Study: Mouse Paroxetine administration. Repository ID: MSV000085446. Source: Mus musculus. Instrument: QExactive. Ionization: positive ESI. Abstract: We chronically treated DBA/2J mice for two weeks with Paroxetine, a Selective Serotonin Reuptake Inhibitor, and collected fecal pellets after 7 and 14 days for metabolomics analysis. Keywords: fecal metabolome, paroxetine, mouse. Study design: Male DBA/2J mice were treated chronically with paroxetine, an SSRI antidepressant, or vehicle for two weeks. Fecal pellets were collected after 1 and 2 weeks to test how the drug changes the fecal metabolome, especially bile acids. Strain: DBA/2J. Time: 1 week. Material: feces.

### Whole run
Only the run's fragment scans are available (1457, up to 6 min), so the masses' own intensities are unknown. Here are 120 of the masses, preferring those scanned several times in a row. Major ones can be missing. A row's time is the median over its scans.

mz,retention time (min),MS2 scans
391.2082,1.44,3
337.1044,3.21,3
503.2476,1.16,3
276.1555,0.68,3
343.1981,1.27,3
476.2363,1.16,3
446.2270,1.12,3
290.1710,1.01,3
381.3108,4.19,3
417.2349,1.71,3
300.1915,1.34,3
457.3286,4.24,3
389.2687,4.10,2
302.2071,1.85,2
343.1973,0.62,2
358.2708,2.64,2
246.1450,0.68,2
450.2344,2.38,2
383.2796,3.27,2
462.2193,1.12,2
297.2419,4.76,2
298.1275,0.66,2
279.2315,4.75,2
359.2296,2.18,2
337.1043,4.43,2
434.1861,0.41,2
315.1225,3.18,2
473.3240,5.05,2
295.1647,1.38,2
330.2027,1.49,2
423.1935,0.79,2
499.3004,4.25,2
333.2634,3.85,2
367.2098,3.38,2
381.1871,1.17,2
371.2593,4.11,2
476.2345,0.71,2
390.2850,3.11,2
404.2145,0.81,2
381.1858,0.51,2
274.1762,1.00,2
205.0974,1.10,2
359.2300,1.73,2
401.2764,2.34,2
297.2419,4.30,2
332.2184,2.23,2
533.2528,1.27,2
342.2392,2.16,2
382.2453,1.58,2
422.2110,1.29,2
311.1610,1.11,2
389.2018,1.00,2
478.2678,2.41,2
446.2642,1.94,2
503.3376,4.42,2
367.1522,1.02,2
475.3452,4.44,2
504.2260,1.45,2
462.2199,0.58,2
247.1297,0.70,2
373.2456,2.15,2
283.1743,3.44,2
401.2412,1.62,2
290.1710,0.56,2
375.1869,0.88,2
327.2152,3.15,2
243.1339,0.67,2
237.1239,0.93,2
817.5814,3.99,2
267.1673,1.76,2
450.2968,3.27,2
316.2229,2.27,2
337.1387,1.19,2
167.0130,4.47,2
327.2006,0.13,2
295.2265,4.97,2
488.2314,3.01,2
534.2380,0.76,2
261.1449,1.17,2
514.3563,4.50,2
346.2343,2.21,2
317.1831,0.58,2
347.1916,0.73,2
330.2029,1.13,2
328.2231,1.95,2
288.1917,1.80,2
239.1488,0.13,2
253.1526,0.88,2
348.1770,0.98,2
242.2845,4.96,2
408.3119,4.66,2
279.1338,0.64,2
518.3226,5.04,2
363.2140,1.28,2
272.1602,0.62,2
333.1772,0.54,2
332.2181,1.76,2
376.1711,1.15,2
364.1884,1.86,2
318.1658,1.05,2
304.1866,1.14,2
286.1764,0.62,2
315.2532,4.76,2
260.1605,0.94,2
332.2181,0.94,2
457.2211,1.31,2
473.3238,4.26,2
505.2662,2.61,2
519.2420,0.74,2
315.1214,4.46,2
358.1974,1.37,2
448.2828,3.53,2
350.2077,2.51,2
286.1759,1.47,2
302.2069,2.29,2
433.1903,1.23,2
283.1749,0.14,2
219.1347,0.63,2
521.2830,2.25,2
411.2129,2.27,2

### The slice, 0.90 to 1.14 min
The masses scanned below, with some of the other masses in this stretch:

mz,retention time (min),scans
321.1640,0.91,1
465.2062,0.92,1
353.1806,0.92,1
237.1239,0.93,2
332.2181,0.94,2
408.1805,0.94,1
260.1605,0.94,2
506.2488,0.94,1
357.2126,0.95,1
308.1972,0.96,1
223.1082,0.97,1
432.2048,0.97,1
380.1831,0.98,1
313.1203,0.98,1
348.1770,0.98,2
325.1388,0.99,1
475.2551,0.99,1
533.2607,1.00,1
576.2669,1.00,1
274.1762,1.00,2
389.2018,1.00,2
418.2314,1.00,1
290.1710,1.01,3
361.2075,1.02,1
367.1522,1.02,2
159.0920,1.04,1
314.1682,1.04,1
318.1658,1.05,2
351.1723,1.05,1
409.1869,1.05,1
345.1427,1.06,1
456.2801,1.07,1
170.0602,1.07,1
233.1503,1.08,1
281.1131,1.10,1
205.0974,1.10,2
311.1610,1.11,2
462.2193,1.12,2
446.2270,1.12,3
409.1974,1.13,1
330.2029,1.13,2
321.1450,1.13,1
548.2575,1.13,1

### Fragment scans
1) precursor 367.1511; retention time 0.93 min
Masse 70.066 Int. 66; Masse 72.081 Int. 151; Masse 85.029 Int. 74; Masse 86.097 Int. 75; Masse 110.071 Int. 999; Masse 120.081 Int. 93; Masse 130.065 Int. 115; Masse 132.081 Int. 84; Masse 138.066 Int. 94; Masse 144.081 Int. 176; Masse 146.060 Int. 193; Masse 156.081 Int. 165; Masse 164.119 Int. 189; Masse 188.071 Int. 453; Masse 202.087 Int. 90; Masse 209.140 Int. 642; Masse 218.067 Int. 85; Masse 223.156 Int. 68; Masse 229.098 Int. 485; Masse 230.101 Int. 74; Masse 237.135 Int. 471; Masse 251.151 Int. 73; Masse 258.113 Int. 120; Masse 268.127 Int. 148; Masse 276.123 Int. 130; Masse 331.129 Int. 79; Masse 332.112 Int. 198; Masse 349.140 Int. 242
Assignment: Neutral losses: H2O to 349.140. Likely formula C17H22N2O7 ([M+H]+, ion C17H23N2O7+). A better scan would help confirm this. Estimated probability 0.85.
Possible structures for C17H22N2O7 [M+H]+ (probability): 1-beta-D-Glucopyranosyl-L-tryptophan, NC(Cc1cn(C2OC(CO)C(O)C(O)C2O)c2ccccc12)C(=O)O, p=7% | Tryptophan 2-C-mannoside, NC(Cc1c(C2OC(CO)C(O)C(O)C2O)[nH]c2ccccc12)C(=O)O, p=5% | other, p=88%

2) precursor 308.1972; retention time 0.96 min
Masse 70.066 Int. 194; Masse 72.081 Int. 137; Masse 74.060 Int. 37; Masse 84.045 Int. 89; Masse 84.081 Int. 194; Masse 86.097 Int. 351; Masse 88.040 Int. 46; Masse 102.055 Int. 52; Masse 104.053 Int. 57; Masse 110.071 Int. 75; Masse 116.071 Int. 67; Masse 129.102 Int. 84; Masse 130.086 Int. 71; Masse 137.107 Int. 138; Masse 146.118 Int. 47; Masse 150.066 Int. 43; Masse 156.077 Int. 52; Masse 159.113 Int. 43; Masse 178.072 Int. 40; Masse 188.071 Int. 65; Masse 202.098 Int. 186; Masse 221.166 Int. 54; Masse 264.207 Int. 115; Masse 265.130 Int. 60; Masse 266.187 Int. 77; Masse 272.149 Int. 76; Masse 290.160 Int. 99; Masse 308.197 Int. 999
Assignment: Neutral losses: C2H2O to 266.187, CO2 to 264.207. Likely formula C16H25N3O3 ([M+H]+, ion C16H26N3O3+). Estimated probability 0.74. Class: Carboxylic acids and derivatives.

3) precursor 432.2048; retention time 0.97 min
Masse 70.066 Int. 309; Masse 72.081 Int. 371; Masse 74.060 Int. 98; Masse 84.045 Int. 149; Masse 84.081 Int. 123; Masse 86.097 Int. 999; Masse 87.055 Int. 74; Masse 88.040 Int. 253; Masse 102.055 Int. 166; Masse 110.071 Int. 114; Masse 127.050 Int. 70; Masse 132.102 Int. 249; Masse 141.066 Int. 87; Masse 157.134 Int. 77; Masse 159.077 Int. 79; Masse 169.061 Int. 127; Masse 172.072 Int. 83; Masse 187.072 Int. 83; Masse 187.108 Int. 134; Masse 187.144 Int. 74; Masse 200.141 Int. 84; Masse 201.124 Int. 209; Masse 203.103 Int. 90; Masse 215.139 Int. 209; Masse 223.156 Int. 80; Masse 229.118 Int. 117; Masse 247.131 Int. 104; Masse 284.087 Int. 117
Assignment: Small ions: 102.055 C4H8NO2+, 88.040 C3H6NO2+, 86.097 C5H12N+, 72.081 C4H10N+, 70.066 C4H8N+. Often a marker: 86.097 (leucine or isoleucine immonium), 70.066 (proline immonium); isomers are possible. Formula candidates: C24H26N5O3+ 0.14.

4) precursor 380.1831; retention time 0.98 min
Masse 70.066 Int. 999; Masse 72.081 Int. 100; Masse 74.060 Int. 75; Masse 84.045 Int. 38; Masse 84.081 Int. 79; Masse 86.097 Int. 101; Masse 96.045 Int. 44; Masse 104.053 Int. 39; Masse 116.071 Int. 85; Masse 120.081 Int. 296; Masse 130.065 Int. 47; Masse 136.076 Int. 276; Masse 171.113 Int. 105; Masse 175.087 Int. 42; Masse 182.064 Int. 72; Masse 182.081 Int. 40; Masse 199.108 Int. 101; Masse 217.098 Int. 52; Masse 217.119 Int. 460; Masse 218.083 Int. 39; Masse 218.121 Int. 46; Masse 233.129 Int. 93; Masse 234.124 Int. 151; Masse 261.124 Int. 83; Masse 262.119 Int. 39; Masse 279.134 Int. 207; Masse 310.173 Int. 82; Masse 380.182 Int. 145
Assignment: Likely formula C18H25N3O6 ([M+H]+, ion C18H26N3O6+). Estimated probability 0.92.

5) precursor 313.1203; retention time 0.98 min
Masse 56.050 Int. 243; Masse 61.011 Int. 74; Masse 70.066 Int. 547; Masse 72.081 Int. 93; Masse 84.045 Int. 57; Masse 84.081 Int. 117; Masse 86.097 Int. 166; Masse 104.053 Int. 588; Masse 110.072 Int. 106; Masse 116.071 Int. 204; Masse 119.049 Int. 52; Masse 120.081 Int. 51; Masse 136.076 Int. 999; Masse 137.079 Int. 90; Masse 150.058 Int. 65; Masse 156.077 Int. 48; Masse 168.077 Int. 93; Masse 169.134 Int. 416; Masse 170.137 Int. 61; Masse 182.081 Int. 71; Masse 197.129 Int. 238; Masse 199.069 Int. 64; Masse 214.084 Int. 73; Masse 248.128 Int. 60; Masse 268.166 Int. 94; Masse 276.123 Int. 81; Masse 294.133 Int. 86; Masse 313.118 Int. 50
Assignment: Fragment formulas: 197.129 C10H17N2O2+, 169.134 C9H17N2O+, 136.076 C8H10NO+, 104.053 C4H10NS+, 70.066 C4H8N+, 56.050 C3H6N+. Likely formula C14H20N2O4S ([M+H]+, ion C14H21N2O4S+). Estimated probability 0.88. Class: Carboxylic acids and derivatives.
Possible structures for C14H20N2O4S [M+H]+ (probability): Methionyl-tyrosine, CSCCC(N)C(=O)NC(Cc1ccc(O)cc1)C(=O)O, p=49% | Tyr-Met, CSCCC(NC(=O)C(N)Cc1ccc(O)cc1)C(=O)O, p=4% | other, p=47%

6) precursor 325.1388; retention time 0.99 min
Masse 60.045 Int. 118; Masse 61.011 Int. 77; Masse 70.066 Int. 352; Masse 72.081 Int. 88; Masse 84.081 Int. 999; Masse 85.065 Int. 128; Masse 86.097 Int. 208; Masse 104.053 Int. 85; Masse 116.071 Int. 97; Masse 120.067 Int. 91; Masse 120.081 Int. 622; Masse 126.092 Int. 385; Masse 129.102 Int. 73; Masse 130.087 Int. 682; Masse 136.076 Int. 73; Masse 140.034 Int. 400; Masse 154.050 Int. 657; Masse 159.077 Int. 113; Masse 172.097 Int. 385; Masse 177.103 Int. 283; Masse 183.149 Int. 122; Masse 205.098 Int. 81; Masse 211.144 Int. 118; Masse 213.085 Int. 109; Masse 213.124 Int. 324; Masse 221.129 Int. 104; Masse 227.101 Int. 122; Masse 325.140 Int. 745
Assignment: Small ions: 140.034 C6H6NO3+, 86.097 C5H12N+, 85.065 C5H9O+, 84.081 C5H10N+, 70.066 C4H8N+. Often a marker: 86.097 (leucine or isoleucine immonium), 84.081 (lysine or pipecolate immonium), 70.066 (proline immonium); isomers are possible. Formula candidates: C15H21N2O6+ 0.23.

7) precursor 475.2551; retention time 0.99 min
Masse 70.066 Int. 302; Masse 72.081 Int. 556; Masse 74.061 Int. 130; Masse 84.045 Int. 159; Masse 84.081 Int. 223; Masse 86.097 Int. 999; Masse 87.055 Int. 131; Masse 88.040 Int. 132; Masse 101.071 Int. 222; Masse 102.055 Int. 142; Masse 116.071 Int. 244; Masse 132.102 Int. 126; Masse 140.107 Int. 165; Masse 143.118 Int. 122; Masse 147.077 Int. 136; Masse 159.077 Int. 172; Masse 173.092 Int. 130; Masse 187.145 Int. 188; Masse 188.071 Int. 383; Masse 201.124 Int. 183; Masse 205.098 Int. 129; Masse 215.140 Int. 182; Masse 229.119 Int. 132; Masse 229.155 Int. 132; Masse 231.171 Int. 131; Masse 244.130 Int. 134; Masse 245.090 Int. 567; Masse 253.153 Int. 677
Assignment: Small ions: 116.071 C5H10NO2+, 86.097 C5H12N+, 84.081 C5H10N+, 72.081 C4H10N+, 70.066 C4H8N+. Often a marker: 86.097 (leucine or isoleucine immonium), 84.081 (lysine or pipecolate immonium), 70.066 (proline immonium); isomers are possible.

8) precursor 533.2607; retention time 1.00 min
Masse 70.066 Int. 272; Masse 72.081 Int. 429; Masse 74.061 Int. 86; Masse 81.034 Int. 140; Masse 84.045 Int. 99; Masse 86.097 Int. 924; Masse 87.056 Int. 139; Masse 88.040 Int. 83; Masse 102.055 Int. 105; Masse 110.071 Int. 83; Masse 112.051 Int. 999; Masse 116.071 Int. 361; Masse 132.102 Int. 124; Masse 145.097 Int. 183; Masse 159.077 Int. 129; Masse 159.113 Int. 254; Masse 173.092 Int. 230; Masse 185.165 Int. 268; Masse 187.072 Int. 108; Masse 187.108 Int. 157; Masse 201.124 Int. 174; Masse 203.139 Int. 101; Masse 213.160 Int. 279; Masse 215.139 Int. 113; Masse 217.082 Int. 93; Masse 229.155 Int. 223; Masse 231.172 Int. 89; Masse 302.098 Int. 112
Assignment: [2M+H]+ of C13H18N2O4; probably H-Thr-Phe-OH, CC(O)C(N)C(=O)NC(Cc1ccccc1)C(=O)O or a near isomer. Another ion of the same compound would help confirm this. Estimated probability 0.71.

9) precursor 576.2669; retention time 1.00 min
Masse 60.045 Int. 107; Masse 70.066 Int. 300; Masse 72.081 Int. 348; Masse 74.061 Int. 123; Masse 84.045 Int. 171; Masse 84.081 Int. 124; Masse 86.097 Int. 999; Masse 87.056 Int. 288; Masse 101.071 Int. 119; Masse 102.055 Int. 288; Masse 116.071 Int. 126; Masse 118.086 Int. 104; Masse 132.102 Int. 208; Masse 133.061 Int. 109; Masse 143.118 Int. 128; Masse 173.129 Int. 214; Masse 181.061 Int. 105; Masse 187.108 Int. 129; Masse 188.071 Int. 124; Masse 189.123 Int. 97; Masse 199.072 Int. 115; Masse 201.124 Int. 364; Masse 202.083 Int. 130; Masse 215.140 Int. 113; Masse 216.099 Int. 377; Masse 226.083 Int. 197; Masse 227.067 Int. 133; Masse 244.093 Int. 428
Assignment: Fragments: 244.093 C9H14N3O5+, 216.099 C8H14N3O4+, 201.124 C9H17N2O3+, 86.097 C5H12N+, 72.081 C4H10N+, 70.066 C4H8N+. Ion formula probably C27H38N5O9+. Estimated probability 0.60.

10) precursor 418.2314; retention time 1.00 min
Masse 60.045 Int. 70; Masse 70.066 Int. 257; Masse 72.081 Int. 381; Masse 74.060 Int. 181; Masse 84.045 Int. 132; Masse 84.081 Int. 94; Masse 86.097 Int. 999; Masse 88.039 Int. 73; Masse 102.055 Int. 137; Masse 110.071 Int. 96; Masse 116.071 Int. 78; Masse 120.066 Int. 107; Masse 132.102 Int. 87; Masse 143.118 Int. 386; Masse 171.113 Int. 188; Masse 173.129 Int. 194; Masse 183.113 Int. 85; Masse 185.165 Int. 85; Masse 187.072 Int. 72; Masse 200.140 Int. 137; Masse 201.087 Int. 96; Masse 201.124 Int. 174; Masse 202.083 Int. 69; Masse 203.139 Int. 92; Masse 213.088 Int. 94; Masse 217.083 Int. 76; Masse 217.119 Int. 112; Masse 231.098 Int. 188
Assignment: Fragments: 143.118 C7H15N2O+, 86.097 C5H12N+, 72.081 C4H10N+. Ion formula probably C17H32N5O7+. Estimated probability 0.50.

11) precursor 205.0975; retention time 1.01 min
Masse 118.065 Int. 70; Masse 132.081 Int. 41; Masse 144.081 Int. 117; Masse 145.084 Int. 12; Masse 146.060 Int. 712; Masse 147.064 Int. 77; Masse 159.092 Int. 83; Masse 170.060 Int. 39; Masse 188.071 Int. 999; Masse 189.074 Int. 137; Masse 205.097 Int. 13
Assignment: Assigned product ions: 188.071 C11H10NO2+, 159.092 C10H11N2+, 146.060 C9H8NO+, 144.081 C10H10N+, 132.081 C9H10N+, 118.065 C8H8N+. Putatively Tryptophan (C11H12N2O2, [M+H]+): NC(Cc1c[nH]c2ccccc12)C(=O)O Could also be O=C(O)CNCc1c[nH]c2ccccc12.

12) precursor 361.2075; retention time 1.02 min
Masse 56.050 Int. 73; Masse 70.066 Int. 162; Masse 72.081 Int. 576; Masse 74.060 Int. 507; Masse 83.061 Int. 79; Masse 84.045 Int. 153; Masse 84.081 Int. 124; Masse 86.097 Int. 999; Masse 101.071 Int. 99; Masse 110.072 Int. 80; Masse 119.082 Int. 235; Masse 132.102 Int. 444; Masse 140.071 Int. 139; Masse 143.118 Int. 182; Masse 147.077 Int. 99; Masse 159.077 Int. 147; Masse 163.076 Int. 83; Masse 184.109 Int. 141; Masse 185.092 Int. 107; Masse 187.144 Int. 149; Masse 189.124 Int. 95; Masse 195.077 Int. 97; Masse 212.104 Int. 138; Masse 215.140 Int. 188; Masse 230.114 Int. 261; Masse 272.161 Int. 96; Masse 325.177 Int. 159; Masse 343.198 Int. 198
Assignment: Neutral losses: H2O to 343.198. Fragment formulas: 86.097 C5H12N+, 74.060 C3H8NO+, 72.081 C4H10N+. [M+H]+ of C15H28N4O6; a weak lead is Gln-Thr-Leu, CC(C)CC(NC(=O)C(NC(=O)C(N)CCC(N)=O)C(C)O)C(=O)O or something close to it. Estimated probability 0.51.
Possible structures for C15H28N4O6 [M+H]+ (probability): Gln-Thr-Leu, CC(C)CC(NC(=O)C(NC(=O)C(N)CCC(N)=O)C(C)O)C(=O)O, p=30% | Gln-Thr-Ile, CCC(C)C(NC(=O)C(NC(=O)C(N)CCC(N)=O)C(C)O)C(=O)O, p=11% | other, p=59%

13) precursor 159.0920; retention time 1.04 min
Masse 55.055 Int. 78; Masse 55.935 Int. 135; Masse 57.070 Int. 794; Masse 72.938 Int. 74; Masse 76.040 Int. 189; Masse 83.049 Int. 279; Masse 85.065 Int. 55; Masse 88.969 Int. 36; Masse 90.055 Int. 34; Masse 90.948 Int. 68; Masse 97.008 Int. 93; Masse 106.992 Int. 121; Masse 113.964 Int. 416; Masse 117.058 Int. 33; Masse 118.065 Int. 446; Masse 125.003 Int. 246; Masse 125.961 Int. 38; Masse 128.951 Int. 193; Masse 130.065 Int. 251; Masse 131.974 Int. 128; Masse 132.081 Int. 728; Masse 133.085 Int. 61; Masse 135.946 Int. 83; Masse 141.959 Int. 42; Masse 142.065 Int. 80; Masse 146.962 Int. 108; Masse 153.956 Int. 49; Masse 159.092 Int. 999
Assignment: Neutral losses: NH3 to 142.065, HCN to 132.081. Fragment formulas: 132.081 C9H10N+, 130.065 C9H8N+, 118.065 C8H8N+. Composition C10H11N2+; not identified further.

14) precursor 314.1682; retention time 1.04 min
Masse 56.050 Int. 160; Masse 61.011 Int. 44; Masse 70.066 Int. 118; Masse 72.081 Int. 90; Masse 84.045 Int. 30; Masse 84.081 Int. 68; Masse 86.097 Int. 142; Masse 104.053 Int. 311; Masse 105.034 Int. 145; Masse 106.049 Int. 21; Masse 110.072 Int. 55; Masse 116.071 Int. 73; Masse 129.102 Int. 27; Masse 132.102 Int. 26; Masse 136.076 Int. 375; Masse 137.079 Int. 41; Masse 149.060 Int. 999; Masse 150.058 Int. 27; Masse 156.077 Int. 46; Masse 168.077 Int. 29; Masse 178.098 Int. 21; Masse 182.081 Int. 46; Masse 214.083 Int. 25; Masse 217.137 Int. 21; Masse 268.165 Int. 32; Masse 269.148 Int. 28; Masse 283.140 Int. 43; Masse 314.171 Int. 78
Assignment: Small ions: 116.071 C5H10NO2+, 86.097 C5H12N+, 72.081 C4H10N+, 70.066 C4H8N+, 56.050 C3H6N+.

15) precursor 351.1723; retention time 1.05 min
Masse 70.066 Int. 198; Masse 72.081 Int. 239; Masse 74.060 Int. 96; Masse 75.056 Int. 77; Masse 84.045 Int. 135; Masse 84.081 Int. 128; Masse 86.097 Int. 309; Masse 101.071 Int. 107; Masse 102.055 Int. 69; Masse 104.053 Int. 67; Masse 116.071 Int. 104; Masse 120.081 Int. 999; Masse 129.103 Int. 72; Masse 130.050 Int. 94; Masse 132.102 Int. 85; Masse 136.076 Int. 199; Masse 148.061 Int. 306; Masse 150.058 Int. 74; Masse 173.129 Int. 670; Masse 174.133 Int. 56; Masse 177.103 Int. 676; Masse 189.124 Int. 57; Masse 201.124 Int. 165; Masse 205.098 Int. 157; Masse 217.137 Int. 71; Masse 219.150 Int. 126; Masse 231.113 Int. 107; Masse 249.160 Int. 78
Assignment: Small ions: 86.097 C5H12N+, 84.081 C5H10N+, 84.045 C4H6NO+, 72.081 C4H10N+, 70.066 C4H8N+. Often a marker: 86.097 (leucine or isoleucine immonium), 70.066 (proline immonium); isomers are possible. Formula candidates: C21H23N2O3+ 0.13.

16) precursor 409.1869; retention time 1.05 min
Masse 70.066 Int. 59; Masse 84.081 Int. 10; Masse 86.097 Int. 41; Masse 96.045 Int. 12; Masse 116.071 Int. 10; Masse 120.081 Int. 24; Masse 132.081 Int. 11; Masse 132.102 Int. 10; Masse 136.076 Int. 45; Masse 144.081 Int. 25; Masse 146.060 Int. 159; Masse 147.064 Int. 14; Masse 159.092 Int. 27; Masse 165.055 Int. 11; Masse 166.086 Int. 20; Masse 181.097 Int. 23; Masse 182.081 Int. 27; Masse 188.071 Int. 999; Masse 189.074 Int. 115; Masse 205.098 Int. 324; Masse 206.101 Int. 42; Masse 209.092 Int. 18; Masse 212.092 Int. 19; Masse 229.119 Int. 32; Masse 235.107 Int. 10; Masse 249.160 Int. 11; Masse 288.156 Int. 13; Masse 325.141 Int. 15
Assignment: Appears at about the same time as scan 11, and the two masses fit one molecule, C11H12N2O2, as [M+H]+ there and [2M+H]+ here. So this ion is probably C22H25N4O4+.

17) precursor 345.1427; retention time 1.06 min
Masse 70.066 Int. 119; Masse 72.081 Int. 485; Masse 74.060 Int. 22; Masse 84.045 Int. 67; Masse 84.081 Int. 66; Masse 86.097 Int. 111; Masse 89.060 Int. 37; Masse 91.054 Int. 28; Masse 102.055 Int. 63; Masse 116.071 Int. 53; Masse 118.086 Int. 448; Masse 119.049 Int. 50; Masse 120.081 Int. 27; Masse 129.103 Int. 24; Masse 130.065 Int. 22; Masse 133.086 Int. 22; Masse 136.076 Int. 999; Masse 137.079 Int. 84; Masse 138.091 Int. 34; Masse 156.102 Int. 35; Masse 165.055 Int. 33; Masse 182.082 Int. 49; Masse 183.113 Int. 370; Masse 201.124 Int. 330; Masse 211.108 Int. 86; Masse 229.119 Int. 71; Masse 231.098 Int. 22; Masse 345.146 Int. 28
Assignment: Peaks explained: 136.076 C8H10NO+, 72.081 C4H10N+. [M+H]+ of C18H20N2O5; a weak lead is Tyr-Tyr, NC(Cc1ccc(O)cc1)C(=O)NC(Cc1ccc(O)cc1)C(=O)O or something close to it. Estimated probability 0.69. Class: Carboxylic acids and derivatives.

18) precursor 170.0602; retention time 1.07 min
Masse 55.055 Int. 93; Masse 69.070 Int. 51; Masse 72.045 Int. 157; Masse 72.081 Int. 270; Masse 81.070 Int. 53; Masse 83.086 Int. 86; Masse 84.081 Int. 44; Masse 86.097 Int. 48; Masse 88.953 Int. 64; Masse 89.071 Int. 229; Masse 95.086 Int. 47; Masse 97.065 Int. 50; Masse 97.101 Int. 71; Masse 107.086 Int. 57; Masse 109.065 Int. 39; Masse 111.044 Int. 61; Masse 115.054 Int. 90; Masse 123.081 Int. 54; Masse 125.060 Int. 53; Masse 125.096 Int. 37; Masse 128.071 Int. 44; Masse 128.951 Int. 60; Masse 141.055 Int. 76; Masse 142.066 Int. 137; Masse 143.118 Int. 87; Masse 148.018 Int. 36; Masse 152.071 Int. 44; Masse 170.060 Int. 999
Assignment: Neutral losses: CO to 142.066. Composition C11H8NO+; not identified further. Another ion of the same compound would help confirm this.

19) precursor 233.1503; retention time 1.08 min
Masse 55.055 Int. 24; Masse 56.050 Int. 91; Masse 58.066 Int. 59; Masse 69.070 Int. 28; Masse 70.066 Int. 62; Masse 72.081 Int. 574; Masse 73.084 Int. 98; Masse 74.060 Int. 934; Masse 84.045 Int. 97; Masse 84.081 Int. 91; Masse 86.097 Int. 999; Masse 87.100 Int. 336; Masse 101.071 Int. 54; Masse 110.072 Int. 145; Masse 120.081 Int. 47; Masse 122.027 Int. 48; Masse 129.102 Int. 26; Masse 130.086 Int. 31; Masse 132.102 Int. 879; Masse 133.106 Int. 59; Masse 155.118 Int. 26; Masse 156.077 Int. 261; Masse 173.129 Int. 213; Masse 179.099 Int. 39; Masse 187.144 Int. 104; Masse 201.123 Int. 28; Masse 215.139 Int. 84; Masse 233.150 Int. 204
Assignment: Neutral losses: CH2O2 to 187.144, C2H4O2 to 173.129. Assigned ions: 86.097 C5H12N+, 74.060 C3H8NO+. Likely formula C10H20N2O4 ([M+H]+, ion C10H21N2O4+). Estimated probability 0.96. Class: Carboxylic acids and derivatives.
Possible structures for C10H20N2O4 [M+H]+ (probability): Threonylleucine, CC(C)CC(NC(=O)C(N)C(C)O)C(=O)O, p=7% | Thr-Ile, CCC(C)C(NC(=O)C(N)C(C)O)C(=O)O, p=6% | other, p=87%

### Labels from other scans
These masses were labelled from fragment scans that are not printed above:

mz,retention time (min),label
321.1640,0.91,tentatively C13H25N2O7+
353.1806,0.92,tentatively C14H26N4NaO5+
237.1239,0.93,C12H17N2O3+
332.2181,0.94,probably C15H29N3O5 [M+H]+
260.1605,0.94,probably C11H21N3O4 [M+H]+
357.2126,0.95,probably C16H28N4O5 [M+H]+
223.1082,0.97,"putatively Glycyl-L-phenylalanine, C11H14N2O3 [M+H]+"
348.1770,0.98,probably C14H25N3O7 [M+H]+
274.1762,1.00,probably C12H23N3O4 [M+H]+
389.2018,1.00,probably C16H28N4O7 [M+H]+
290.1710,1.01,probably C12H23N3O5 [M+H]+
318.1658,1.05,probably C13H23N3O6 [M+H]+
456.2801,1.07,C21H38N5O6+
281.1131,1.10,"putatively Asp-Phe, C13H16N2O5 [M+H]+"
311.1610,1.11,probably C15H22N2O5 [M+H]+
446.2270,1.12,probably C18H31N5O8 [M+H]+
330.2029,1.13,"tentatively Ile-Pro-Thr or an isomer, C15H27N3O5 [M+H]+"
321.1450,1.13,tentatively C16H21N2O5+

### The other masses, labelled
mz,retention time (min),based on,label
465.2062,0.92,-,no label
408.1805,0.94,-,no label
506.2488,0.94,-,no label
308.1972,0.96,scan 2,probably C16H25N3O3 [M+H]+
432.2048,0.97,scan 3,no label
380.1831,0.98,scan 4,probably C18H25N3O6 [M+H]+
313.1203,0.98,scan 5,probably C14H20N2O4S [M+H]+
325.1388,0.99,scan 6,no label
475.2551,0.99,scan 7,no label
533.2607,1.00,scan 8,"likely H-Thr-Phe-OH or an isomer, C13H18N2O4 [2M+H]+"
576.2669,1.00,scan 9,tentatively C27H38N5O9+
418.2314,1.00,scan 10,tentatively C17H32N5O7+
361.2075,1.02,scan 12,"tentatively Gln-Thr-Leu or an isomer, C15H28N4O6 [M+H]+"
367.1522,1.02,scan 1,probably C17H22N2O7 [M+H]+
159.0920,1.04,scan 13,probably C10H11N2+
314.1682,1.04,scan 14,no label
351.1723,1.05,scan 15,no label
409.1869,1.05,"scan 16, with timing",probably [2M+H]+ of the molecule that gives 205.0974 (putatively Tryptophan or an isomer)
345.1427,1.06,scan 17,"tentatively Tyr-Tyr or an isomer, C18H20N2O5 [M+H]+"
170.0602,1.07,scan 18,probably C11H8NO+
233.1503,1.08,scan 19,probably C10H20N2O4 [M+H]+
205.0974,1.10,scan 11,"putatively Tryptophan or an isomer, C11H12N2O2 [M+H]+"
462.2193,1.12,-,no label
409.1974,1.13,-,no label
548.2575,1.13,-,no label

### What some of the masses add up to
- At 1.10 min, 2 masses probably come from one molecule, putatively Tryptophan or an isomer (C11H12N2O2): 205.0974 [M+H]+ and 409.1869 [2M+H]+.